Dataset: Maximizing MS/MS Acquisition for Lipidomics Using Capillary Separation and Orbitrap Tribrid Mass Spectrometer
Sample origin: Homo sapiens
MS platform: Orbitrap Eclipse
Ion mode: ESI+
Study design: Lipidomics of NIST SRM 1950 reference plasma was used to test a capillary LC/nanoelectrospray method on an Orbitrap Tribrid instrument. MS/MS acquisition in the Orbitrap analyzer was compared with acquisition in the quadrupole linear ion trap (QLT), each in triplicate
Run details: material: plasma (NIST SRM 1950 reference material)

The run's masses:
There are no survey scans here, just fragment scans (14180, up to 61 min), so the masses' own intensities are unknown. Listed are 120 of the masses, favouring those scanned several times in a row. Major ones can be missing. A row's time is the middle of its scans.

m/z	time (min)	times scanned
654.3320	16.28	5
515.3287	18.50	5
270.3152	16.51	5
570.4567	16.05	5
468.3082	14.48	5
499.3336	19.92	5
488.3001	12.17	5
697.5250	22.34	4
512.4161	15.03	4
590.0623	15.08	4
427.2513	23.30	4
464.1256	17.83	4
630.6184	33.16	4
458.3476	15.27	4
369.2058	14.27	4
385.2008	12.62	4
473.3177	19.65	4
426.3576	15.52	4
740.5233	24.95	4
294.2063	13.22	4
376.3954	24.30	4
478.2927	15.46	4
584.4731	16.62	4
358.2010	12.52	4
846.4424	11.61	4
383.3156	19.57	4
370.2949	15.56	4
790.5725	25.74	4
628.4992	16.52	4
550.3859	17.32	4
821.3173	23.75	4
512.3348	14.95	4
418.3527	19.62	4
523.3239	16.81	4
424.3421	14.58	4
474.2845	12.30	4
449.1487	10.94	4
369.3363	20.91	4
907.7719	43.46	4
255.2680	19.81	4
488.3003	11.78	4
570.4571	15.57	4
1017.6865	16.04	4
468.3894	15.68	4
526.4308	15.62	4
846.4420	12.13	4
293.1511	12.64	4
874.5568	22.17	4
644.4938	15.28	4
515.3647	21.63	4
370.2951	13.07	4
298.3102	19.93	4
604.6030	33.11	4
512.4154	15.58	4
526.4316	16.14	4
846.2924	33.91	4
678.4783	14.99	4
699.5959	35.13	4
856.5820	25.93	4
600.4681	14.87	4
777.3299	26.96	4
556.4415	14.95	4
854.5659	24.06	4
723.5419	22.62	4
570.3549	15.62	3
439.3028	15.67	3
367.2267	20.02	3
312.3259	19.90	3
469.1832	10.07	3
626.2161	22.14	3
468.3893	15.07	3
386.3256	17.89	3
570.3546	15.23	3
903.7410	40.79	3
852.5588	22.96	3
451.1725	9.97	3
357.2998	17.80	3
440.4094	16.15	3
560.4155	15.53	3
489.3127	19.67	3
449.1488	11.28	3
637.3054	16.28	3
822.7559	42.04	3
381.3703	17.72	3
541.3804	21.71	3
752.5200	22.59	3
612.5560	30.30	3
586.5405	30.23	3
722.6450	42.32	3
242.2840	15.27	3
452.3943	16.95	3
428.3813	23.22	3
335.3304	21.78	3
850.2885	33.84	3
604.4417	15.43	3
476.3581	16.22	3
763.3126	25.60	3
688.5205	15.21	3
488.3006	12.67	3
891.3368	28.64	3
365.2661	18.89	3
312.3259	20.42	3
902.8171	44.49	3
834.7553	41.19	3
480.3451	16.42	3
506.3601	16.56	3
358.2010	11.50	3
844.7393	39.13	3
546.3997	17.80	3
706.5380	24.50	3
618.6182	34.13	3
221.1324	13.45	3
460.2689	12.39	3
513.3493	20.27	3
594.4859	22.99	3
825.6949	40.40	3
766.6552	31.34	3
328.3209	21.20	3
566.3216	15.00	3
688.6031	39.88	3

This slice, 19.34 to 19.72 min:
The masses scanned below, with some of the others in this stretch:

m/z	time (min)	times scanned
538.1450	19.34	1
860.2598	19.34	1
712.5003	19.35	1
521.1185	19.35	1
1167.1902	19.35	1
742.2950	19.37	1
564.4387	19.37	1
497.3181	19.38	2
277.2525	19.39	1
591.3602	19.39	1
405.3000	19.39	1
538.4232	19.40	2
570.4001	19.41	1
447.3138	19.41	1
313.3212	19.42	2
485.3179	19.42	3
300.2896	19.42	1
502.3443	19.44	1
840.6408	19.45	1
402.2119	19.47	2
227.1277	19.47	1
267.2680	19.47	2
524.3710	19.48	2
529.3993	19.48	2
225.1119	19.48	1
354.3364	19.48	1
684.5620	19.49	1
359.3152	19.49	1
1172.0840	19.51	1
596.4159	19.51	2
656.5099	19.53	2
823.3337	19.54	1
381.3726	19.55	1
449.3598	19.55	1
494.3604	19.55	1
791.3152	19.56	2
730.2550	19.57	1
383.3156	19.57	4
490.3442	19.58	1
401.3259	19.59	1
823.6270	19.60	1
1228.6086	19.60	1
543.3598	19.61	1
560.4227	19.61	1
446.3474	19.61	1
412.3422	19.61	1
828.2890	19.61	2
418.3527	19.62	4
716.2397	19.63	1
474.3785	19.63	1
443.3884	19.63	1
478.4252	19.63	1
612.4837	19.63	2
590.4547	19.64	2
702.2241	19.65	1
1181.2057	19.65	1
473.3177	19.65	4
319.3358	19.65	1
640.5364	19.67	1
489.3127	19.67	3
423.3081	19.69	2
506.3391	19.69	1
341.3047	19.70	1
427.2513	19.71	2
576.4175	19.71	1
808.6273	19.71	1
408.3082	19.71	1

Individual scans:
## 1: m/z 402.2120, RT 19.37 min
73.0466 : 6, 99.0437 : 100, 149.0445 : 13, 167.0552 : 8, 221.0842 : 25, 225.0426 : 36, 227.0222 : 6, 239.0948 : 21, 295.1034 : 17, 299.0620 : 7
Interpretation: Reads as siloxane background ion. Estimated probability 0.95.

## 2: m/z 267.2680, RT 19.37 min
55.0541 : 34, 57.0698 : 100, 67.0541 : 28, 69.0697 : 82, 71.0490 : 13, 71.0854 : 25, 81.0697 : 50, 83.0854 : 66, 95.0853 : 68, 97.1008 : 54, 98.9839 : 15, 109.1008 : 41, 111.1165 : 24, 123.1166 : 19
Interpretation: The ion is C18H35O+. Estimated probability 1.00. Class: Fatty Acyls.
Peaks: 123.1166 C9H15+ (C9H20O lost); 111.1165 C8H15+ (C10H20O lost); 109.1008 C8H13+ (C10H22O lost); 97.1008 C7H13+ (C11H22O lost); 95.0853 C7H11+ (C11H24O lost); 83.0854 C6H11+ (C12H24O lost); 81.0697 C6H9+ (C12H26O lost); 71.0854 C5H11+ (C13H24O lost); 71.0490 C4H7O+ (C14H28 lost); 69.0697 C5H9+ (C13H26O lost); 67.0541 C5H7+; 57.0698 C4H9+; 55.0541 C4H7+

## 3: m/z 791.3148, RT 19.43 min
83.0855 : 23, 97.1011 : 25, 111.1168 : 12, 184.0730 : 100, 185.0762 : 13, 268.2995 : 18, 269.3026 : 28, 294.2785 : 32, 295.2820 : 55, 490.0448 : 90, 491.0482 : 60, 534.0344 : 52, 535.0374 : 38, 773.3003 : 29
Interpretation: Neutral losses: H2O to 773.3003. By mass alone: 111.1168 C8H15+, 97.1011 C7H13+, 83.0855 C6H11+.

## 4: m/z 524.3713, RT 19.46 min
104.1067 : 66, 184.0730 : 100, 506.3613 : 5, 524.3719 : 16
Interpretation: Lipid: LPC 18:0 (C26H54NO7P, [M+H]+). Branching and the place of the chain on the backbone are not determined.
Peaks: 524.3719 C26H55NO7P+ (precursor); 184.0730 C5H15NO4P+; 104.1067 C5H14NO+

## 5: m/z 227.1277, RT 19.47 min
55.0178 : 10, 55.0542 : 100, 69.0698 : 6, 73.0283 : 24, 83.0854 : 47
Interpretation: The ion is C12H19O4+. Estimated probability 1.00.
Peaks: 83.0854 C6H11+ (C6H8O4 lost); 73.0283 C3H5O2+ (C9H14O2 lost); 69.0698 C5H9+ (C7H10O4 lost); 55.0542 C4H7+ (C8H12O4 lost); 55.0178 C3H3O+ (C9H16O3 lost)

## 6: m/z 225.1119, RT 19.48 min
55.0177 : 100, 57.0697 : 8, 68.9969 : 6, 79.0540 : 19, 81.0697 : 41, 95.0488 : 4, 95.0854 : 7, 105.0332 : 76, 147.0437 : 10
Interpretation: The ion is C12H17O4+. Estimated probability 0.99.
Peaks: 147.0437 C9H7O2+; 105.0332 C7H5O+ (C5H12O3 lost); 95.0854 C7H11+ (C5H6O4 lost); 95.0488 C6H7O+ (C6H10O3 lost); 81.0697 C6H9+ (C6H8O4 lost); 79.0540 C6H7+ (C6H10O4 lost); 68.9969 C3HO2+ (C9H16O2 lost); 57.0697 C4H9+ (C8H8O4 lost); 55.0177 C3H3O+ (C9H14O3 lost)

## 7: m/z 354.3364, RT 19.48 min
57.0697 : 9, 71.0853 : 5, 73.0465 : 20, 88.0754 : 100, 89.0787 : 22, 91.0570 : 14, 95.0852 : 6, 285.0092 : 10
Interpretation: C22H44NO2+; most likely C22H43NO2 as [M+H]+. No structure assigned. Estimated probability 0.87.
Chance of each structure for C22H43NO2 [M+H]+: 1-morpholin-4-yloctadecan-1-one, CCCCCCCCCCCCCCCCCC(=O)N1CCOCC1: 27%; not listed: 73%
Peaks: 95.0852 C7H11+; 88.0754 C4H10NO+; 71.0853 C5H11+; 57.0697 C4H9+

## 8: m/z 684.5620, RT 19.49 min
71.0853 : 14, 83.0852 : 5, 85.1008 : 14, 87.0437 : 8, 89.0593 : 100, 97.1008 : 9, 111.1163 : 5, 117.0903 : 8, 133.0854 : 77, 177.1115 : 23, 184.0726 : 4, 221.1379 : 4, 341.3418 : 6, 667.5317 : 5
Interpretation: [M+NH4]+ of C36H74O10; a weak lead is CCCCCCCCCCCCCCCCCCOCCOCCOCCOCCOCCOCCOCCOCCOCCO or something close to it. Estimated probability 0.54. Class: Organooxygen compounds.
Peaks: 667.5317 C36H75O10+ (NH3 lost); 117.0903 C6H13O2+; 111.1163 C8H15+; 97.1008 C7H13+; 87.0437 C4H7O2+; 85.1008 C6H13+; 83.0852 C6H11+; 71.0853 C5H11+

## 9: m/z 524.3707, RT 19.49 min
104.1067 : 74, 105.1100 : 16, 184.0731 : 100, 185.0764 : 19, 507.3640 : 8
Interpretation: LPC 18:0, C26H54NO7P, [M+H]+; lysophosphatidylcholine by its class-specific fragments. The spectrum gives chain length, not branching or attachment site.
Peaks: 184.0731 C5H15NO4P+; 104.1067 C5H14NO+

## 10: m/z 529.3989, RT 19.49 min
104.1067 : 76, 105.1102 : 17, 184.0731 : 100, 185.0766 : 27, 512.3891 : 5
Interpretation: By mass alone: 104.1067 C5H14NO+. Possible markers: 104.1067 (choline). Ranked ion formulas (unconfirmed): C32H53N2O4+ 0.14.

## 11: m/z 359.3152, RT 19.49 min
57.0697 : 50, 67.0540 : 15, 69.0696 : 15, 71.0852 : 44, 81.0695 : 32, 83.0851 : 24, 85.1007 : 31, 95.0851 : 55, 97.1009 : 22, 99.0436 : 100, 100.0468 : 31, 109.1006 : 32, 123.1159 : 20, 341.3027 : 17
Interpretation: Likely the lipid MG 18:0 (C21H42O4, [M+H]+). Estimated probability 0.73.
Peaks: 123.1159 C9H15+; 109.1006 C8H13+; 99.0436 C5H7O2+; 97.1009 C7H13+; 95.0851 C7H11+; 85.1007 C6H13+; 83.0851 C6H11+; 81.0695 C6H9+; 71.0852 C5H11+; 69.0696 C5H9+; 67.0540 C5H7+; 57.0697 C4H9+

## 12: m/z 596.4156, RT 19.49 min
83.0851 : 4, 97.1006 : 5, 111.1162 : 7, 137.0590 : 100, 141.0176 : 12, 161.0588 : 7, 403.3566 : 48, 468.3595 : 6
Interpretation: C33H58NO8+; most likely C33H54O8 as [M+NH4]+. No structure assigned. Estimated probability 0.95.
Peaks: 403.3566 C27H47O2+ (C6H11NO6 lost); 161.0588 C10H9O2+; 141.0176 C6H5O4+; 137.0590 C8H9O2+; 111.1162 C8H15+; 97.1006 C7H13+; 83.0851 C6H11+

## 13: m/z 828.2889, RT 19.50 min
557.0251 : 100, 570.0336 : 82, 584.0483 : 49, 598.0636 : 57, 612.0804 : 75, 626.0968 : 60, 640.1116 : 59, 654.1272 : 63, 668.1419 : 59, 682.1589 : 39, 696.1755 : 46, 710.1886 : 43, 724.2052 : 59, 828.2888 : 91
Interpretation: No confident match or formula.

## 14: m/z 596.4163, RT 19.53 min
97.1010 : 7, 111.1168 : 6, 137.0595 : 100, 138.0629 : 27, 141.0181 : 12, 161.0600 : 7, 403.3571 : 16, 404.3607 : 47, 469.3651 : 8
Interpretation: C33H58NO8+; most likely C33H54O8 as [M+NH4]+. No structure assigned. Estimated probability 0.98.
Peaks: 469.3651 C31H49O3+; 403.3571 C27H47O2+ (C6H11NO6 lost); 161.0600 C10H9O2+; 141.0181 C6H5O4+; 137.0595 C8H9O2+; 111.1168 C8H15+; 97.1010 C7H13+

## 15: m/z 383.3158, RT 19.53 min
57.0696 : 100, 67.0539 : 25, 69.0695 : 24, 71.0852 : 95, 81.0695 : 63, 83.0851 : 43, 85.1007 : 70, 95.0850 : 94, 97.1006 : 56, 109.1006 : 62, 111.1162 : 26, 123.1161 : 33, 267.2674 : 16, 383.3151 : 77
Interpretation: The ion is C23H43O4+. Estimated probability 1.00. Class: Glycerolipids.
Peaks: 383.3151 C23H43O4+ (precursor); 267.2674 C18H35O+ (C5H8O3 lost); 123.1161 C9H15+; 111.1162 C8H15+; 109.1006 C8H13+; 97.1006 C7H13+; 95.0850 C7H11+; 85.1007 C6H13+; 83.0851 C6H11+; 81.0695 C6H9+; 71.0852 C5H11+; 69.0695 C5H9+; 67.0539 C5H7+; 57.0696 C4H9+

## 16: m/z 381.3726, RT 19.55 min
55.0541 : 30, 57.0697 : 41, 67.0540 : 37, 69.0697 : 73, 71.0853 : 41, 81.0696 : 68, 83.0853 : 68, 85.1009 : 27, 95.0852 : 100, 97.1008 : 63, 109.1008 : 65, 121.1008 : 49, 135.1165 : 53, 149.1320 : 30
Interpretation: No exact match. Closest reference: FA 22:1 ([M+H]+ 339.3258), shifted by +42.0470 (+C3H6). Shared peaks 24, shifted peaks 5. Ion C25H49O2+, neutral C25H48O2. Suggests C3H6 more (longer chain).
Peaks: 149.1320 C11H17+; 135.1165 C10H15+; 121.1008 C9H13+; 109.1008 C8H13+; 97.1008 C7H13+; 95.0852 C7H11+; 85.1009 C6H13+; 83.0853 C6H11+; 81.0696 C6H9+; 71.0853 C5H11+; 69.0697 C5H9+; 67.0540 C5H7+; 57.0697 C4H9+; 55.0541 C4H7+

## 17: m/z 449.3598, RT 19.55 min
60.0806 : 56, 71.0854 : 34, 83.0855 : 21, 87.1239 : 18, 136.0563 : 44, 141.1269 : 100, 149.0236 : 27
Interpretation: The ion is C26H50NaO4+. This ion alone may not settle the call. Estimated probability 0.92.
Peaks: 141.1269 C9H17O+; 83.0855 C6H11+; 71.0854 C5H11+

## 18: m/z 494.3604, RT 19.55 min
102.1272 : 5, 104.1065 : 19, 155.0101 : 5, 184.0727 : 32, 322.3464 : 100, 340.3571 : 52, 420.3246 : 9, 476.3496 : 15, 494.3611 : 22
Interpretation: Likely the lipid LPE O-20:1 (C25H52NO6P, [M+H]+). Estimated probability 0.89.
Peaks: 494.3611 C25H53NO6P+ (precursor); 476.3496 C25H51NO5P+ (H2O lost); 340.3571 C22H46NO+ (C3H7O5P lost); 322.3464 C22H44N+ (C3H9O6P lost); 184.0727 C5H15NO4P+; 155.0101 C3H8O5P+; 104.1065 C5H14NO+; 102.1272 C6H16N+

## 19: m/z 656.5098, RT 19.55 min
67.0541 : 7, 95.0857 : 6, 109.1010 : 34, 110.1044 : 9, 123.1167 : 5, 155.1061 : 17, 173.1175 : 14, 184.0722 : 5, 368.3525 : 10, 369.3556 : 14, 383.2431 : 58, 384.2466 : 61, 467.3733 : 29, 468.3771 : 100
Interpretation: The ion is C37H70NO8+.

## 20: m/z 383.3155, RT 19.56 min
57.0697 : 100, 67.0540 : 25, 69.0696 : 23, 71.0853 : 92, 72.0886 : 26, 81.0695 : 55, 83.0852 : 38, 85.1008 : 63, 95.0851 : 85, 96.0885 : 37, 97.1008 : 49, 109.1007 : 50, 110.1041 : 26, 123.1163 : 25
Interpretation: C23H43O4+; most likely C23H44O5 as [M+H-H2O]+. No structure assigned. Estimated probability 0.72. Class: Glycerolipids.
Peaks: 123.1163 C9H15+; 109.1007 C8H13+; 97.1008 C7H13+; 95.0851 C7H11+; 85.1008 C6H13+; 83.0852 C6H11+; 81.0695 C6H9+; 71.0853 C5H11+; 69.0696 C5H9+; 67.0540 C5H7+; 57.0697 C4H9+

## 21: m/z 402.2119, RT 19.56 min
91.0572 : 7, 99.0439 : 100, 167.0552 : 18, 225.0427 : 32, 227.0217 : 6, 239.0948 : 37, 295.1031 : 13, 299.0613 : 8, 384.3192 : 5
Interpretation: Reads as siloxane background ion. Estimated probability 0.95.

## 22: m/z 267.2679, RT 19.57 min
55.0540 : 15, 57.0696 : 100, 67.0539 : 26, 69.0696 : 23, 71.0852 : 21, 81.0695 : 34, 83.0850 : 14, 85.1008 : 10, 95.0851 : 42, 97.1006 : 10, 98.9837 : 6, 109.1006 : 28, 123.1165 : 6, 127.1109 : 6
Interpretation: The ion is C18H35O+. Estimated probability 1.00. Class: Fatty Acyls.
Peaks: 127.1109 C8H15O+ (C10H20 lost); 123.1165 C9H15+ (C9H20O lost); 109.1006 C8H13+ (C10H22O lost); 97.1006 C7H13+ (C11H22O lost); 95.0851 C7H11+ (C11H24O lost); 85.1008 C6H13+ (C12H22O lost); 83.0850 C6H11+ (C12H24O lost); 81.0695 C6H9+ (C12H26O lost); 71.0852 C5H11+ (C13H24O lost); 69.0696 C5H9+ (C13H26O lost); 67.0539 C5H7+; 57.0696 C4H9+; 55.0540 C4H7+

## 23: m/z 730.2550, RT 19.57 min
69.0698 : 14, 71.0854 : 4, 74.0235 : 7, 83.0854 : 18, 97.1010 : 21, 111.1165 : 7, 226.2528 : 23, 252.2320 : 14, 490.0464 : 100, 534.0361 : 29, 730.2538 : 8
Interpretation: Precursor ion composition C32H44NO18+; no structure assigned.
Peaks: 730.2538 C32H44NO18+ (precursor); 534.0361 C18H16NO18+ (C14H28 lost); 490.0464 C17H16NO16+; 252.2320 C16H30NO+; 226.2528 C15H32N+; 111.1165 C8H15+; 97.1010 C7H13+; 83.0854 C6H11+; 71.0854 C5H11+; 69.0698 C5H9+

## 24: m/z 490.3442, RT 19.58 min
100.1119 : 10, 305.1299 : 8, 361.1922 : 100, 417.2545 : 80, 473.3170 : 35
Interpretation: Tentative composition C29H49NO3P+. Estimated probability 0.64.
Peaks: 473.3170 C29H46O3P+ (NH3 lost); 417.2545 C25H38O3P+ (C4H11N lost); 361.1922 C21H30O3P+ (C8H19N lost); 305.1299 C17H22O3P+ (C12H27N lost)

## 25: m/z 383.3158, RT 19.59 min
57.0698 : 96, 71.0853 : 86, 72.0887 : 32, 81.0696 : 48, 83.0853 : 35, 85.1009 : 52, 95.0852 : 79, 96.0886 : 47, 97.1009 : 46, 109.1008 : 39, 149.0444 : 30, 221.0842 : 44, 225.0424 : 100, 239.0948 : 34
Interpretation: The ion is C23H43O4+. This scan alone may not settle the call. Estimated probability 0.98.
Peaks: 109.1008 C8H13+; 97.1009 C7H13+; 95.0852 C7H11+; 85.1009 C6H13+; 83.0853 C6H11+; 81.0696 C6H9+; 71.0853 C5H11+; 57.0698 C4H9+

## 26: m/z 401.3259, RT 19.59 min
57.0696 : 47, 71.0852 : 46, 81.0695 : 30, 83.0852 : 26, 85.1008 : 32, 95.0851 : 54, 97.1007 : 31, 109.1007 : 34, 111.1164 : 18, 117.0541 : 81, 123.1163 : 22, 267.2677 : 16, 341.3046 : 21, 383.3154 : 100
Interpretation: Elutes with scan 20, and together they fit one molecule, C23H44O5, as [M+H-H2O]+ there and [M+H]+ here. The ion is then C23H45O5+.
Peaks: 383.3154 C23H43O4+ (H2O lost); 341.3046 C21H41O3+ (C2H4O2 lost); 267.2677 C18H35O+ (C5H10O4 lost); 123.1163 C9H15+; 117.0541 C5H9O3+; 111.1164 C8H15+; 109.1007 C8H13+; 97.1007 C7H13+; 95.0851 C7H11+; 85.1008 C6H13+; 83.0852 C6H11+; 81.0695 C6H9+; 71.0852 C5H11+; 57.0696 C4H9+

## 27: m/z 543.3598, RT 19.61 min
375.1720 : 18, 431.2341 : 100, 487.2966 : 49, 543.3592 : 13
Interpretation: C33H52O4P+; most likely C33H51O4P as [M+H]+. No structure assigned. Estimated probability 0.91.
Chance of each structure for C33H51O4P [M+H]+: CCC(C)OP1(=O)Oc2c(cc(C(C)(C)C)cc2C(C)(C)C)Cc2cc(C(C)(C)C)cc(C(C)(C)C)c2O1: 14%; not listed: 86%
Peaks: 543.3592 C33H52O4P+ (precursor); 487.2966 C29H44O4P+ (C4H8 lost); 431.2341 C25H36O4P+ (C8H16 lost); 375.1720 C21H28O4P+ (C12H24 lost)

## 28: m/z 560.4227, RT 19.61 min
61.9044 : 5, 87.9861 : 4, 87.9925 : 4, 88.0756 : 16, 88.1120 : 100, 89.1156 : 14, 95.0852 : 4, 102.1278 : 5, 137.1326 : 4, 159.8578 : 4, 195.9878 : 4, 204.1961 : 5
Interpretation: By mass alone: 102.1278 C6H16N+, 88.1120 C5H14N+, 88.0756 C4H10NO+. Ranked ion formulas (unconfirmed): C34H59NO3P+ 0.12.

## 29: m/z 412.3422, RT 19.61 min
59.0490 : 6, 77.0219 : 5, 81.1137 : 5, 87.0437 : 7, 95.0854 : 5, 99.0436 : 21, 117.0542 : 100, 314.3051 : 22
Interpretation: Tentative composition C24H46NO4+. Estimated probability 0.70.
Peaks: 314.3051 C19H40NO2+ (C5H6O2 lost); 117.0542 C5H9O3+; 99.0436 C5H7O2+; 95.0854 C7H11+; 87.0437 C4H7O2+; 59.0490 C3H7O+

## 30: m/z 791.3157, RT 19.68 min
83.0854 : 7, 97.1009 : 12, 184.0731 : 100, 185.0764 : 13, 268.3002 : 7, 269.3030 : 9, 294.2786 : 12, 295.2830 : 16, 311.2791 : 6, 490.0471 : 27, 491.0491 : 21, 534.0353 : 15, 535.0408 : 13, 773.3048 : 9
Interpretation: By mass alone: 97.1009 C7H13+, 83.0854 C6H11+.

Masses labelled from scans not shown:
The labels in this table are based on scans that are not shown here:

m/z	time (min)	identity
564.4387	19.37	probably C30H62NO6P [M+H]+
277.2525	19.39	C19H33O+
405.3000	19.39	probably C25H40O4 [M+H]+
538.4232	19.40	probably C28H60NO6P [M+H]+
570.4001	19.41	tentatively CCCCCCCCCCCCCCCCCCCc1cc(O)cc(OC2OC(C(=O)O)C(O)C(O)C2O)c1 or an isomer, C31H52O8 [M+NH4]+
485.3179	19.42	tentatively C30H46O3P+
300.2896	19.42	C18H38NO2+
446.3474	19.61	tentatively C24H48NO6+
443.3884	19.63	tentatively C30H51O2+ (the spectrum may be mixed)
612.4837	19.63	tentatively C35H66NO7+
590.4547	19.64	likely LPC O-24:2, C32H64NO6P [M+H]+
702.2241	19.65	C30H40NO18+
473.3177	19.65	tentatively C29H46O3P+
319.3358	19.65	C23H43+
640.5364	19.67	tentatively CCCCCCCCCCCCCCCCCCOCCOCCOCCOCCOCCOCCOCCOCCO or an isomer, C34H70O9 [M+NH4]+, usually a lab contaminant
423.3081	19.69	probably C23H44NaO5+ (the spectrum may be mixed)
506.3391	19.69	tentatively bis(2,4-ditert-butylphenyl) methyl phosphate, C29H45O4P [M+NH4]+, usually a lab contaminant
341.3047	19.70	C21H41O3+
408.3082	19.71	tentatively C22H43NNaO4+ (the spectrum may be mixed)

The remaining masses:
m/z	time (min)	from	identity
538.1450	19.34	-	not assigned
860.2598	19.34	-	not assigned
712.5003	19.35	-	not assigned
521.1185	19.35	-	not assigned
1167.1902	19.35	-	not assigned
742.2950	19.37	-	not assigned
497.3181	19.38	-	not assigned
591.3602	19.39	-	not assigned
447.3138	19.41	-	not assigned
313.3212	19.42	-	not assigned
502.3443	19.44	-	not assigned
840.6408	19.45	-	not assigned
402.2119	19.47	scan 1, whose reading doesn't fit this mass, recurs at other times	not assigned (perhaps background, or a peak's tail)
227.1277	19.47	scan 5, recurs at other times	C12H19O4+ (perhaps background, or a peak's tail)
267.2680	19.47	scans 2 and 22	C18H35O+
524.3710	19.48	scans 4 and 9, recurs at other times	LPC 18:0, C26H54NO7P [M+H]+ (perhaps background, or a peak's tail)
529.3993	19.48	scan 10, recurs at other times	not assigned (perhaps background, or a peak's tail)
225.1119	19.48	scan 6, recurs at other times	C12H17O4+ (perhaps background, or a peak's tail)
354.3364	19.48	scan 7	probably C22H43NO2 [M+H]+
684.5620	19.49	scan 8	tentatively CCCCCCCCCCCCCCCCCCOCCOCCOCCOCCOCCOCCOCCOCCOCCO or an isomer, C36H74O10 [M+NH4]+, usually a lab contaminant
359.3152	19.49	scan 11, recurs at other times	likely MG 18:0, C21H42O4 [M+H]+ (perhaps background, or a peak's tail)
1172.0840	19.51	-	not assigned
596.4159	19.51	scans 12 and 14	probably C33H54O8 [M+NH4]+
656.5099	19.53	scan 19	probably C37H70NO8+
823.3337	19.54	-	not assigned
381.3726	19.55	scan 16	probably C25H48O2 [M+H]+
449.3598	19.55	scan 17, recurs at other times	probably C26H50NaO4+ (perhaps background, or a peak's tail)
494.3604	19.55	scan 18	likely LPE O-20:1, C25H52NO6P [M+H]+
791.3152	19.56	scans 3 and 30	not assigned
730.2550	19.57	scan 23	C32H44NO18+
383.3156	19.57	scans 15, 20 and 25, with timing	probably [M+H-H2O]+ of the molecule that gives 401.3259 (C23H44O5)
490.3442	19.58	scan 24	tentatively C29H49NO3P+
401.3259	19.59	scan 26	probably C23H44O5 [M+H]+
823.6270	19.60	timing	probably [2M+Na]+ of the molecule that gives 401.3259 (C23H44O5)
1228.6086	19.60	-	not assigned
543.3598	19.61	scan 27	probably C33H51O4P [M+H]+
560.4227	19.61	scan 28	not assigned
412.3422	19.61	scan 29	tentatively C24H46NO4+
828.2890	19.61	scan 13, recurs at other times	not assigned (perhaps background, or a peak's tail)
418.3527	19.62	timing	probably [M+NH4]+ of the molecule that gives 401.3259 (C23H44O5)
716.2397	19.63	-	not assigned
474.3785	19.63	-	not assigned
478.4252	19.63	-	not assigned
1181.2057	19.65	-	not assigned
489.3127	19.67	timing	probably [M+H]+ of the molecule that gives 506.3391 (tentatively bis(2,4-ditert-butylphenyl) methyl phosphate), usually a lab contaminant
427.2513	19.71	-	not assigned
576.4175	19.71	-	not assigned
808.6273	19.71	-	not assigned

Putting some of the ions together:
- At 19.59 min, 4 masses probably come from one molecule, C23H44O5: 401.3259 [M+H]+, 418.3527 [M+NH4]+, 383.3156 [M+H-H2O]+ and 823.6270 [2M+Na]+.
- At 19.69 min, 2 masses probably come from one molecule, tentatively bis(2,4-ditert-butylphenyl) methyl phosphate (C29H45O4P), usually a lab contaminant: 506.3391 [M+NH4]+ and 489.3127 [M+H]+.